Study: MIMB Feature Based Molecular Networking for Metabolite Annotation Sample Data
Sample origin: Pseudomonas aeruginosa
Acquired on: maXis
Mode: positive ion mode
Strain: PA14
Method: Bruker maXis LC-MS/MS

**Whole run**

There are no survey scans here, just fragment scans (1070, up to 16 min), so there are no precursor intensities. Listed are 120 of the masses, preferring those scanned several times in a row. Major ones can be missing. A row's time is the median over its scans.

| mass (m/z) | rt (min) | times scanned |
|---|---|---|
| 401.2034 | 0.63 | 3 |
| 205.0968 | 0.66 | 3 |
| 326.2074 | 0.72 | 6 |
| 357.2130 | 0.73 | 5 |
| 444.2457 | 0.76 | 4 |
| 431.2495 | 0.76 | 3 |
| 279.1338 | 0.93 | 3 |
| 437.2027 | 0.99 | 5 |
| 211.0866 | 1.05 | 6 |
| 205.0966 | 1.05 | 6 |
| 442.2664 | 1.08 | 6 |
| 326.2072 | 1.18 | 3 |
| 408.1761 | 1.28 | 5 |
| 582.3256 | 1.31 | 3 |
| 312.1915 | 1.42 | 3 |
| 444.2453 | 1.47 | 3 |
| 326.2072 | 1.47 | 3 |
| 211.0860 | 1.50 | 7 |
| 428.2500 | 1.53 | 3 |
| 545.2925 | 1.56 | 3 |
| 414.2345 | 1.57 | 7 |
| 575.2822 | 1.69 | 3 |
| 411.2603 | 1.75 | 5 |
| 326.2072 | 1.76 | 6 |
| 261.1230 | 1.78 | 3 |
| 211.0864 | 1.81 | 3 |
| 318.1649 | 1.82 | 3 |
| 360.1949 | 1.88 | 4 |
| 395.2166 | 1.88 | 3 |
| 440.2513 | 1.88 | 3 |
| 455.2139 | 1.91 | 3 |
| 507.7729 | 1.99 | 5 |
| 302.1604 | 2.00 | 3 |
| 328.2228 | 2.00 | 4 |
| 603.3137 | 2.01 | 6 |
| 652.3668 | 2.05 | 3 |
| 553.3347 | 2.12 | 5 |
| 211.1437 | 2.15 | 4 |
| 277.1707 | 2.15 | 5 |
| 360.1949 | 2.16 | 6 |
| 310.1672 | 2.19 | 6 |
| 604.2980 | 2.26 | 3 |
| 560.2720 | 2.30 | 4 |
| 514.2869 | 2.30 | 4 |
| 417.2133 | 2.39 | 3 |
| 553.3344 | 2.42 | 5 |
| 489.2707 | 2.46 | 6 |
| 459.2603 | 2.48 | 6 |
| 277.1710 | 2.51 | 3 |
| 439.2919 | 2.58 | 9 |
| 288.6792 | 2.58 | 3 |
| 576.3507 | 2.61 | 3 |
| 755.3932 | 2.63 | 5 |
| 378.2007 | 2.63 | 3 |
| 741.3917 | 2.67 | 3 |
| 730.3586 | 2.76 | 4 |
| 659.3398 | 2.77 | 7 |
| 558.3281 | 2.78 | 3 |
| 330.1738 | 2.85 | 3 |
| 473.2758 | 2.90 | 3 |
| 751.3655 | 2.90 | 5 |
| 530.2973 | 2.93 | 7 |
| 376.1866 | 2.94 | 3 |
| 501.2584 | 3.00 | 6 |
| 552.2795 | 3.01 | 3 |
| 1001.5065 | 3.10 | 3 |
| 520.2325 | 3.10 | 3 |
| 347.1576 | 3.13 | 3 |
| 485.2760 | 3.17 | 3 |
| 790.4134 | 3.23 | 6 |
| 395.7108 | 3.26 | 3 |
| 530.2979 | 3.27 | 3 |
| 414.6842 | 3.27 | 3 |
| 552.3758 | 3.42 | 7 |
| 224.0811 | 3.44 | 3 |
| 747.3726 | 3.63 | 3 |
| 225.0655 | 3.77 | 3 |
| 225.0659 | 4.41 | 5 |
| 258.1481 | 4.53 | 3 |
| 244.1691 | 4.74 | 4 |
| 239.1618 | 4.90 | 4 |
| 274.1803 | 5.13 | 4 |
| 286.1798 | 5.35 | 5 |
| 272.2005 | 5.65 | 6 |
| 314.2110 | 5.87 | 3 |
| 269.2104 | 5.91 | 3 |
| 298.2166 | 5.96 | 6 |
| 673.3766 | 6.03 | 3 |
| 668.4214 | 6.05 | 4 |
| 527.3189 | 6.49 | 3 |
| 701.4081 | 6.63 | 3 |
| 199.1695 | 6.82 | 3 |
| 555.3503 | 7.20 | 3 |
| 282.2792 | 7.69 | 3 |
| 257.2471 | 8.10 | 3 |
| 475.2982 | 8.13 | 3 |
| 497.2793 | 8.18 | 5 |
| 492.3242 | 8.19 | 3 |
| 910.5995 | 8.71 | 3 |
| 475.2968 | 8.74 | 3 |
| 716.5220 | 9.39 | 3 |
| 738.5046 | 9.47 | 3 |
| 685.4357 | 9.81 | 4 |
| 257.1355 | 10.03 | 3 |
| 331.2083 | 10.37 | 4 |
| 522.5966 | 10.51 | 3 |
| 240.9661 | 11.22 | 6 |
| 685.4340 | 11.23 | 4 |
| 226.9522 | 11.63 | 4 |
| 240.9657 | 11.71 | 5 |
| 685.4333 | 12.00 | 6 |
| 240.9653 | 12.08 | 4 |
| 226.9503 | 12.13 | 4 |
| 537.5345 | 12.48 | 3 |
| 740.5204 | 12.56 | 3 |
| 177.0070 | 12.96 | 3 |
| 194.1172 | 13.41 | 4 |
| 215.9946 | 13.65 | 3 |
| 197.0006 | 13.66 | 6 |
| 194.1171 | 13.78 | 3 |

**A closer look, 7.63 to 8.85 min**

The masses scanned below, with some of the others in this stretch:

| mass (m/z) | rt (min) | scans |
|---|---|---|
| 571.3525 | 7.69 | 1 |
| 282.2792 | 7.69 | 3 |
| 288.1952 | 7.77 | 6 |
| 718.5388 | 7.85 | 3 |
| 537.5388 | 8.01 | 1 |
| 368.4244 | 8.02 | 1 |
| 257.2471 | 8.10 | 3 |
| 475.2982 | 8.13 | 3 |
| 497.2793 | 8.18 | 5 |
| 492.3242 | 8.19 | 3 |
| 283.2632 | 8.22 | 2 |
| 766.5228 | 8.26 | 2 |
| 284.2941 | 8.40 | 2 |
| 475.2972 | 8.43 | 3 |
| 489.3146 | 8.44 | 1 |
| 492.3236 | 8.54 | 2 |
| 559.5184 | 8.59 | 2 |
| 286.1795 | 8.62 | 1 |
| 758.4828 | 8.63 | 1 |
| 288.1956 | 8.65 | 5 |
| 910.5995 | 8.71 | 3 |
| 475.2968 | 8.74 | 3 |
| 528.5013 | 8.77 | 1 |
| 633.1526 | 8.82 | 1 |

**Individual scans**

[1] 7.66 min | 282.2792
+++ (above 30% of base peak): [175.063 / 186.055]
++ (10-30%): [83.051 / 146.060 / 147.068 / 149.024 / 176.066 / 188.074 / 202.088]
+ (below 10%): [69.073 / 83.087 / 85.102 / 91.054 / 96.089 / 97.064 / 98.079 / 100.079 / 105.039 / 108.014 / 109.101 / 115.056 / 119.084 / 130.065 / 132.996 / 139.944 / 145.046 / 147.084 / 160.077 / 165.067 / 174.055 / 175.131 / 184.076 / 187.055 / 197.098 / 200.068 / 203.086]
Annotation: Ion formula probably C18H36NO+. Some main peaks are unassigned, so the spectrum may be mixed.

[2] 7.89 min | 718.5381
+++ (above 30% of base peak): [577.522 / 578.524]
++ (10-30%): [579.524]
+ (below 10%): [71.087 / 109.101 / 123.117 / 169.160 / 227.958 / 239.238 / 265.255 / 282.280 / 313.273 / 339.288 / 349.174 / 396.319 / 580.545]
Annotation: PE 34:1, C39H76NO8P, [M+H]+; phosphatidylethanolamine by its class-specific fragments.
Annotated peaks:
71.087 C5H11+
123.117 C9H15+
239.238 C16H31O+
282.280 C18H36NO+
339.288 C21H39O3+
577.522 C37H69O4+

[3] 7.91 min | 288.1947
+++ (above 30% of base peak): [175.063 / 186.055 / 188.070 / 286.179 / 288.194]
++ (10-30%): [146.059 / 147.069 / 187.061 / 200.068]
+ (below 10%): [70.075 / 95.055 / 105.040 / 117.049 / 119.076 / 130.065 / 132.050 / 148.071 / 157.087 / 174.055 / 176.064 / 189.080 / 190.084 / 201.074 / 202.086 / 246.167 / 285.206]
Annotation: Ion formula C18H26NO2+; adduct and structure open.

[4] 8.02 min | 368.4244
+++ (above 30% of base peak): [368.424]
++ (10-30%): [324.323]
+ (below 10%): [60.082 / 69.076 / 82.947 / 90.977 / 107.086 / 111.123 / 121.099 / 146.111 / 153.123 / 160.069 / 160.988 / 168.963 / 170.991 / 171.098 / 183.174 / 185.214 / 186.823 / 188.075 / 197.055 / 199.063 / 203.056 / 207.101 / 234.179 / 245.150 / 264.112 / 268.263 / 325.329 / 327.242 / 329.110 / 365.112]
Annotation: Ion formula probably C25H54N+.

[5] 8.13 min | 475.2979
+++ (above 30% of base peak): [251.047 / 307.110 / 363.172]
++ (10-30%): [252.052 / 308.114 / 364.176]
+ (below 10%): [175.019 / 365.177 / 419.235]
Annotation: C28H44O4P+; most likely C28H43O4P as [M+H]+. No structure assigned. Likely class: Organic phosphoric acids and derivatives.
Annotated peaks:
251.047 C12H12O4P+
307.110 C16H20O4P+
363.172 C20H28O4P+
419.235 C24H36O4P+

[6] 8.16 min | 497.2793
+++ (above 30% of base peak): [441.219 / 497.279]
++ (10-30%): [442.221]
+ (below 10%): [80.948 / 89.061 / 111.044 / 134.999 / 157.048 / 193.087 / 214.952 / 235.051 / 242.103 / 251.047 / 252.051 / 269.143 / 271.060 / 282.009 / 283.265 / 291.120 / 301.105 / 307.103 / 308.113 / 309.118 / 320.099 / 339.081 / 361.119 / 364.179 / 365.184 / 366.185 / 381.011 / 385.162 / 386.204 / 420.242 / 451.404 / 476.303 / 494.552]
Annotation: Elutes with scan 5, and together they fit one molecule, C28H43O4P, as [M+H]+ there and [M+Na]+ here. The ion is then C28H43NaO4P+.
Annotated peaks:
252.051 C10H14NaO4P+•
365.184 C18H31NaO4P+
441.219 C24H35NaO4P+
497.279 precursor

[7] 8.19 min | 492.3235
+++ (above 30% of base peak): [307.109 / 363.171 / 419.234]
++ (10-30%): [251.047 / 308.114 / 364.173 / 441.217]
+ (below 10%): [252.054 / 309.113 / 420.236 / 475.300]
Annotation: Elutes with scan 5, and together they fit one molecule, C28H43O4P, as [M+H]+ there and [M+NH4]+ here. Tentatively bis(2,4-ditert-butylphenyl) hydrogen phosphate, CC(C)(C)c1ccc(OP(=O)(O)Oc2ccc(C(C)(C)C)cc2C(C)(C)C)c(C(C)(C)C)c1 (C28H43O4P, [M+NH4]+). Likely class: Organic phosphoric acids and derivatives.
Ranked candidates for C28H43O4P [M+NH4]+:
62% bis(2,4-ditert-butylphenyl) hydrogen phosphate, CC(C)(C)c1ccc(OP(=O)(O)Oc2ccc(C(C)(C)C)cc2C(C)(C)C)c(C(C)(C)C)c1
4% bis(2,6-ditert-butylphenyl) hydrogen phosphate, CC(C)(C)c1cccc(C(C)(C)C)c1OP(=O)(O)Oc1c(C(C)(C)C)cccc1C(C)(C)C
3% bis(3,5-ditert-butylphenyl) hydrogen phosphate, CC(C)(C)c1cc(OP(=O)(O)Oc2cc(C(C)(C)C)cc(C(C)(C)C)c2)cc(C(C)(C)C)c1
31% other
Annotated peaks:
251.047 C12H12O4P+
307.109 C16H20O4P+
363.171 C20H28O4P+
419.234 C24H36O4P+
475.300 C28H44O4P+

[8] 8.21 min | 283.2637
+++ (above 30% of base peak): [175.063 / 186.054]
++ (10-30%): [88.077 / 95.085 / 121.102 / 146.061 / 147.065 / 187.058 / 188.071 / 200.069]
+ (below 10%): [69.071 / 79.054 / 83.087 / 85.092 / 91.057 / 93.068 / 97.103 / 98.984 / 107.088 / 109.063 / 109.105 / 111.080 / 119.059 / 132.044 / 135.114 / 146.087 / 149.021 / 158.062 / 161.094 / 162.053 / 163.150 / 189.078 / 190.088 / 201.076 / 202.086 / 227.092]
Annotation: Ion formula probably C18H35O2+. A better scan would help confirm this. Some main peaks are unassigned, so the spectrum may be mixed.

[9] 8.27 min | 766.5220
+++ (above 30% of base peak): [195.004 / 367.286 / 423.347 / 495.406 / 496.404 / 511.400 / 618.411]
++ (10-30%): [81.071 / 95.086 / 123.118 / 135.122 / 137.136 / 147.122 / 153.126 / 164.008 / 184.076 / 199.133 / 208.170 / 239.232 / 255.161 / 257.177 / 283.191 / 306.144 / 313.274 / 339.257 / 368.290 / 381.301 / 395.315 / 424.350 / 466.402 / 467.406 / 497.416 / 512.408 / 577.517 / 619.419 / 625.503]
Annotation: Losses from the precursor: C2H8NO4P to 625.503. Fragments with one fitting formula: 95.086 C7H11+, 81.071 C6H9+.

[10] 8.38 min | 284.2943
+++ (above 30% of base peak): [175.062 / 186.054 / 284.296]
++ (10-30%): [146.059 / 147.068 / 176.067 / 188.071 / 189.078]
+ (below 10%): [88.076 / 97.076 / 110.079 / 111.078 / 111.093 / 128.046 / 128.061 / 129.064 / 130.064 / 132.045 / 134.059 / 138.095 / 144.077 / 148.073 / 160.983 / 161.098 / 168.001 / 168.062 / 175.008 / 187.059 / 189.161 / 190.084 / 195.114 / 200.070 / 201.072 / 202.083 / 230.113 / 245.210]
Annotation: Ion formula probably C18H38NO+. Some main peaks are unassigned, so the spectrum may be mixed.

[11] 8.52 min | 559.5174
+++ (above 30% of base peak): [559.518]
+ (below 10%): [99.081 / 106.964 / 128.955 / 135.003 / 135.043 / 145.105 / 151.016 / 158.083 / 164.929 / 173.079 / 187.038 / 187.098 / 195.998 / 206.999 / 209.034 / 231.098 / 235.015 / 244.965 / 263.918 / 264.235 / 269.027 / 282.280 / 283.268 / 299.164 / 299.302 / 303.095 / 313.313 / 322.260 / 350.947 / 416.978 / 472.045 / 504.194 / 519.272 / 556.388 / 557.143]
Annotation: Ion formula probably C34H68N2NaO2+. This ion alone may not settle the call.

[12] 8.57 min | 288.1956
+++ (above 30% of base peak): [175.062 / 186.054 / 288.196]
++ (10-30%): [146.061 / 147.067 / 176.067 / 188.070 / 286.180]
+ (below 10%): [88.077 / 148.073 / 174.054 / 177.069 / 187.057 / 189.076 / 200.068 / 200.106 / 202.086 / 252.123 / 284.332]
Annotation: Ion formula C18H26NO2+; adduct and structure open. Likely class: Quinolines and derivatives.
Annotated peaks:
146.061 C9H8NO+
147.067 C9H9NO+•
174.054 C10H8NO2+
175.062 C10H9NO2+•
188.070 C11H10NO2+
202.086 C12H12NO2+
288.196 precursor

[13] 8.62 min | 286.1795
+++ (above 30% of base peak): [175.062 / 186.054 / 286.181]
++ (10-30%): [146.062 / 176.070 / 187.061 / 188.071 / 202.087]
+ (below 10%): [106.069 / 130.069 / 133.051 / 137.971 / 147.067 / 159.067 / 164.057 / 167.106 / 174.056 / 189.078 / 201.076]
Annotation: C18H24NO2+; most likely C18H23NO2 as [M+H]+. No structure assigned. Likely class: Quinolines and derivatives.
Annotated peaks:
174.056 C10H8NO2+
175.062 C10H9NO2+•
176.070 C10H10NO2+
186.054 C11H8NO2+
188.071 C11H10NO2+
202.087 C12H12NO2+
286.181 precursor

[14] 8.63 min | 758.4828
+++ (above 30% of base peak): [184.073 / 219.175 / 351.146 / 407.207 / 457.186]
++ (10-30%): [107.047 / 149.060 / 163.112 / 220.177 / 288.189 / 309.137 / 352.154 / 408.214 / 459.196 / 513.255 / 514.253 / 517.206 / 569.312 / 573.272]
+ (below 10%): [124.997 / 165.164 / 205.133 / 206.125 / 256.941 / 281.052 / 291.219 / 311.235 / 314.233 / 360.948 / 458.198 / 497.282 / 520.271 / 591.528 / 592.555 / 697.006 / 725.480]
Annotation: Fragments with one fitting formula: 165.164 C12H21+.

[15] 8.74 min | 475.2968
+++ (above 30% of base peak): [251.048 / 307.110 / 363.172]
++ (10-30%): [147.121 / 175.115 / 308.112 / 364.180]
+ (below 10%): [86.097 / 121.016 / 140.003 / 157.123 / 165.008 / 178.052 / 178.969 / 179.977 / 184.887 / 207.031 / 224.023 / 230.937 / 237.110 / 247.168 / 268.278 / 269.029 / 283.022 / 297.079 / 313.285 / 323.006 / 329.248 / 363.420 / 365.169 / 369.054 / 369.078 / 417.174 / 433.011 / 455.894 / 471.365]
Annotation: C28H44O4P+; most likely C28H43O4P as [M+H]+. No structure assigned.
Ranked candidates for C28H43O4P [M+H]+:
31% CC(C)(C)CC(C)(C)c1ccc(OP(=O)(O)Oc2ccc(C(C)(C)CC(C)(C)C)cc2)cc1
17% bis(4-tert-butylphenyl) 2-ethylhexyl phosphate, CCCCC(CC)COP(=O)(Oc1ccc(C(C)(C)C)cc1)Oc1ccc(C(C)(C)C)cc1
6% bis(2,4-ditert-butylphenyl) hydrogen phosphate, CC(C)(C)c1ccc(OP(=O)(O)Oc2ccc(C(C)(C)C)cc2C(C)(C)C)c(C(C)(C)C)c1
5% bis(4-octylphenyl) hydrogen phosphate, CCCCCCCCc1ccc(OP(=O)(O)Oc2ccc(CCCCCCCC)cc2)cc1
41% other
Annotated peaks:
307.110 C16H20O4P+
363.172 C20H28O4P+
364.180 C20H29O4P+•

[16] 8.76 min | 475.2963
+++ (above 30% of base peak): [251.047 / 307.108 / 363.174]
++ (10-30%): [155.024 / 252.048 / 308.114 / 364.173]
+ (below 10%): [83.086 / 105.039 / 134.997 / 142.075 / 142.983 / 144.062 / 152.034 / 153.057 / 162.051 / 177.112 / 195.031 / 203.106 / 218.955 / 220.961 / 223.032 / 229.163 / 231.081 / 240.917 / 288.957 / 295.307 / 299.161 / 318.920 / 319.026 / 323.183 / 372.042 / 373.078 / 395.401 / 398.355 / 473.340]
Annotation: C28H44O4P+; most likely C28H43O4P as [M+H]+. No structure assigned. A better scan would help confirm this.
Ranked candidates for C28H43O4P [M+H]+:
22% CC(C)(C)CC(C)(C)c1ccc(OP(=O)(O)Oc2ccc(C(C)(C)CC(C)(C)C)cc2)cc1
12% bis(4-tert-butylphenyl) 2-ethylhexyl phosphate, CCCCC(CC)COP(=O)(Oc1ccc(C(C)(C)C)cc1)Oc1ccc(C(C)(C)C)cc1
4% bis(2,4-ditert-butylphenyl) hydrogen phosphate, CC(C)(C)c1ccc(OP(=O)(O)Oc2ccc(C(C)(C)C)cc2C(C)(C)C)c(C(C)(C)C)c1
3% bis(4-octylphenyl) hydrogen phosphate, CCCCCCCCc1ccc(OP(=O)(O)Oc2ccc(CCCCCCCC)cc2)cc1
59% other
Annotated peaks:
83.086 C6H11+
231.081 C17H11O+
251.047 C12H12O4P+
307.108 C16H20O4P+
363.174 C20H28O4P+

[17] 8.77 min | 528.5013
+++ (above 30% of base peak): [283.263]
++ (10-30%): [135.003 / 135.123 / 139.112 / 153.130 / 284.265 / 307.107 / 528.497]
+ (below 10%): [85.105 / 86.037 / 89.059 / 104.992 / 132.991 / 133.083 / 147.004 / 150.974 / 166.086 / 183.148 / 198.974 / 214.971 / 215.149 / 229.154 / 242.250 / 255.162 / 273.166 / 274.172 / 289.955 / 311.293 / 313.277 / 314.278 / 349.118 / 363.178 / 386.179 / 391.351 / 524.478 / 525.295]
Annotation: Fragments with one fitting formula: 89.059 C4H9O2+. Ranked ion formulas (unconfirmed): C32H66NO4+ 0.18.

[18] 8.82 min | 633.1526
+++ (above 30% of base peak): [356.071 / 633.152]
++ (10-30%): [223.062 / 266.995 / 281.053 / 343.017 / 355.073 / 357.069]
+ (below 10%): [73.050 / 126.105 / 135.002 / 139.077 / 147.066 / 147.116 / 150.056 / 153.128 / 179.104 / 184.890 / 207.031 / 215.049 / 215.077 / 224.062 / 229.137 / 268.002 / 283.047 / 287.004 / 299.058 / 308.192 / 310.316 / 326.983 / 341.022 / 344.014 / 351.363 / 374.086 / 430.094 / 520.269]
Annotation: Fragments with one fitting formula: 153.128 C10H17O+, 147.116 C11H15+.

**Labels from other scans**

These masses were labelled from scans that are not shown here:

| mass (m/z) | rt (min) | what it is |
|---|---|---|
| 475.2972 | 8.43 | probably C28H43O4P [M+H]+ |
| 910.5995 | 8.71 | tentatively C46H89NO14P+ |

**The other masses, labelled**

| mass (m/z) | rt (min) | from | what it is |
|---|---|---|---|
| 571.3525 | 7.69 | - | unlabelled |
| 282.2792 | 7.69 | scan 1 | tentatively C18H36NO+ (the spectrum may be mixed) |
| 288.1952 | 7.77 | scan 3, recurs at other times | probably C18H26NO2+ (perhaps background, or a peak's tail) |
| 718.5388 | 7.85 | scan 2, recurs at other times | PE 34:1, C39H76NO8P [M+H]+ (perhaps background, or a peak's tail) |
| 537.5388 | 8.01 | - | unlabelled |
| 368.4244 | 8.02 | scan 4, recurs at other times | tentatively C25H54N+ (perhaps background, or a peak's tail) |
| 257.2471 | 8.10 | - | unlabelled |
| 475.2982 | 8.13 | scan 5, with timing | probably [M+H]+ of the molecule that gives 492.3242 (C28H43O4P), usually a lab contaminant |
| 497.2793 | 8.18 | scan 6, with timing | probably [M+Na]+ of the molecule that gives 492.3242 (C28H43O4P), usually a lab contaminant |
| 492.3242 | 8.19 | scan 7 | tentatively bis(2,4-ditert-butylphenyl) hydrogen phosphate, C28H43O4P [M+NH4]+, usually a lab contaminant |
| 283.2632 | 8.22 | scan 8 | tentatively C18H35O2+ (the spectrum may be mixed) |
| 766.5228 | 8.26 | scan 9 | unlabelled |
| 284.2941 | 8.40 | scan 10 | tentatively C18H38NO+ (the spectrum may be mixed) |
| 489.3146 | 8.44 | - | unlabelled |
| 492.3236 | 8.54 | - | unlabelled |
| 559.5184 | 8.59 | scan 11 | tentatively C34H68N2NaO2+ |
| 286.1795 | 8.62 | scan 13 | probably C18H23NO2 [M+H]+ |
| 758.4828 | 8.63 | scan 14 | unlabelled |
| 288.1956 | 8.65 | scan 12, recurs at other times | C18H26NO2+ (perhaps background, or a peak's tail) |
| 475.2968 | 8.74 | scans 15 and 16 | probably C28H43O4P [M+H]+ |
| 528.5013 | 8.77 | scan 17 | unlabelled |
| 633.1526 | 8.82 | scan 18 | unlabelled |

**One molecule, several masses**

- At 8.19 min, 3 masses probably come from one molecule, tentatively bis(2,4-ditert-butylphenyl) hydrogen phosphate (C28H43O4P), usually a lab contaminant: 492.3242 [M+NH4]+, 475.2982 [M+H]+ and 497.2793 [M+Na]+.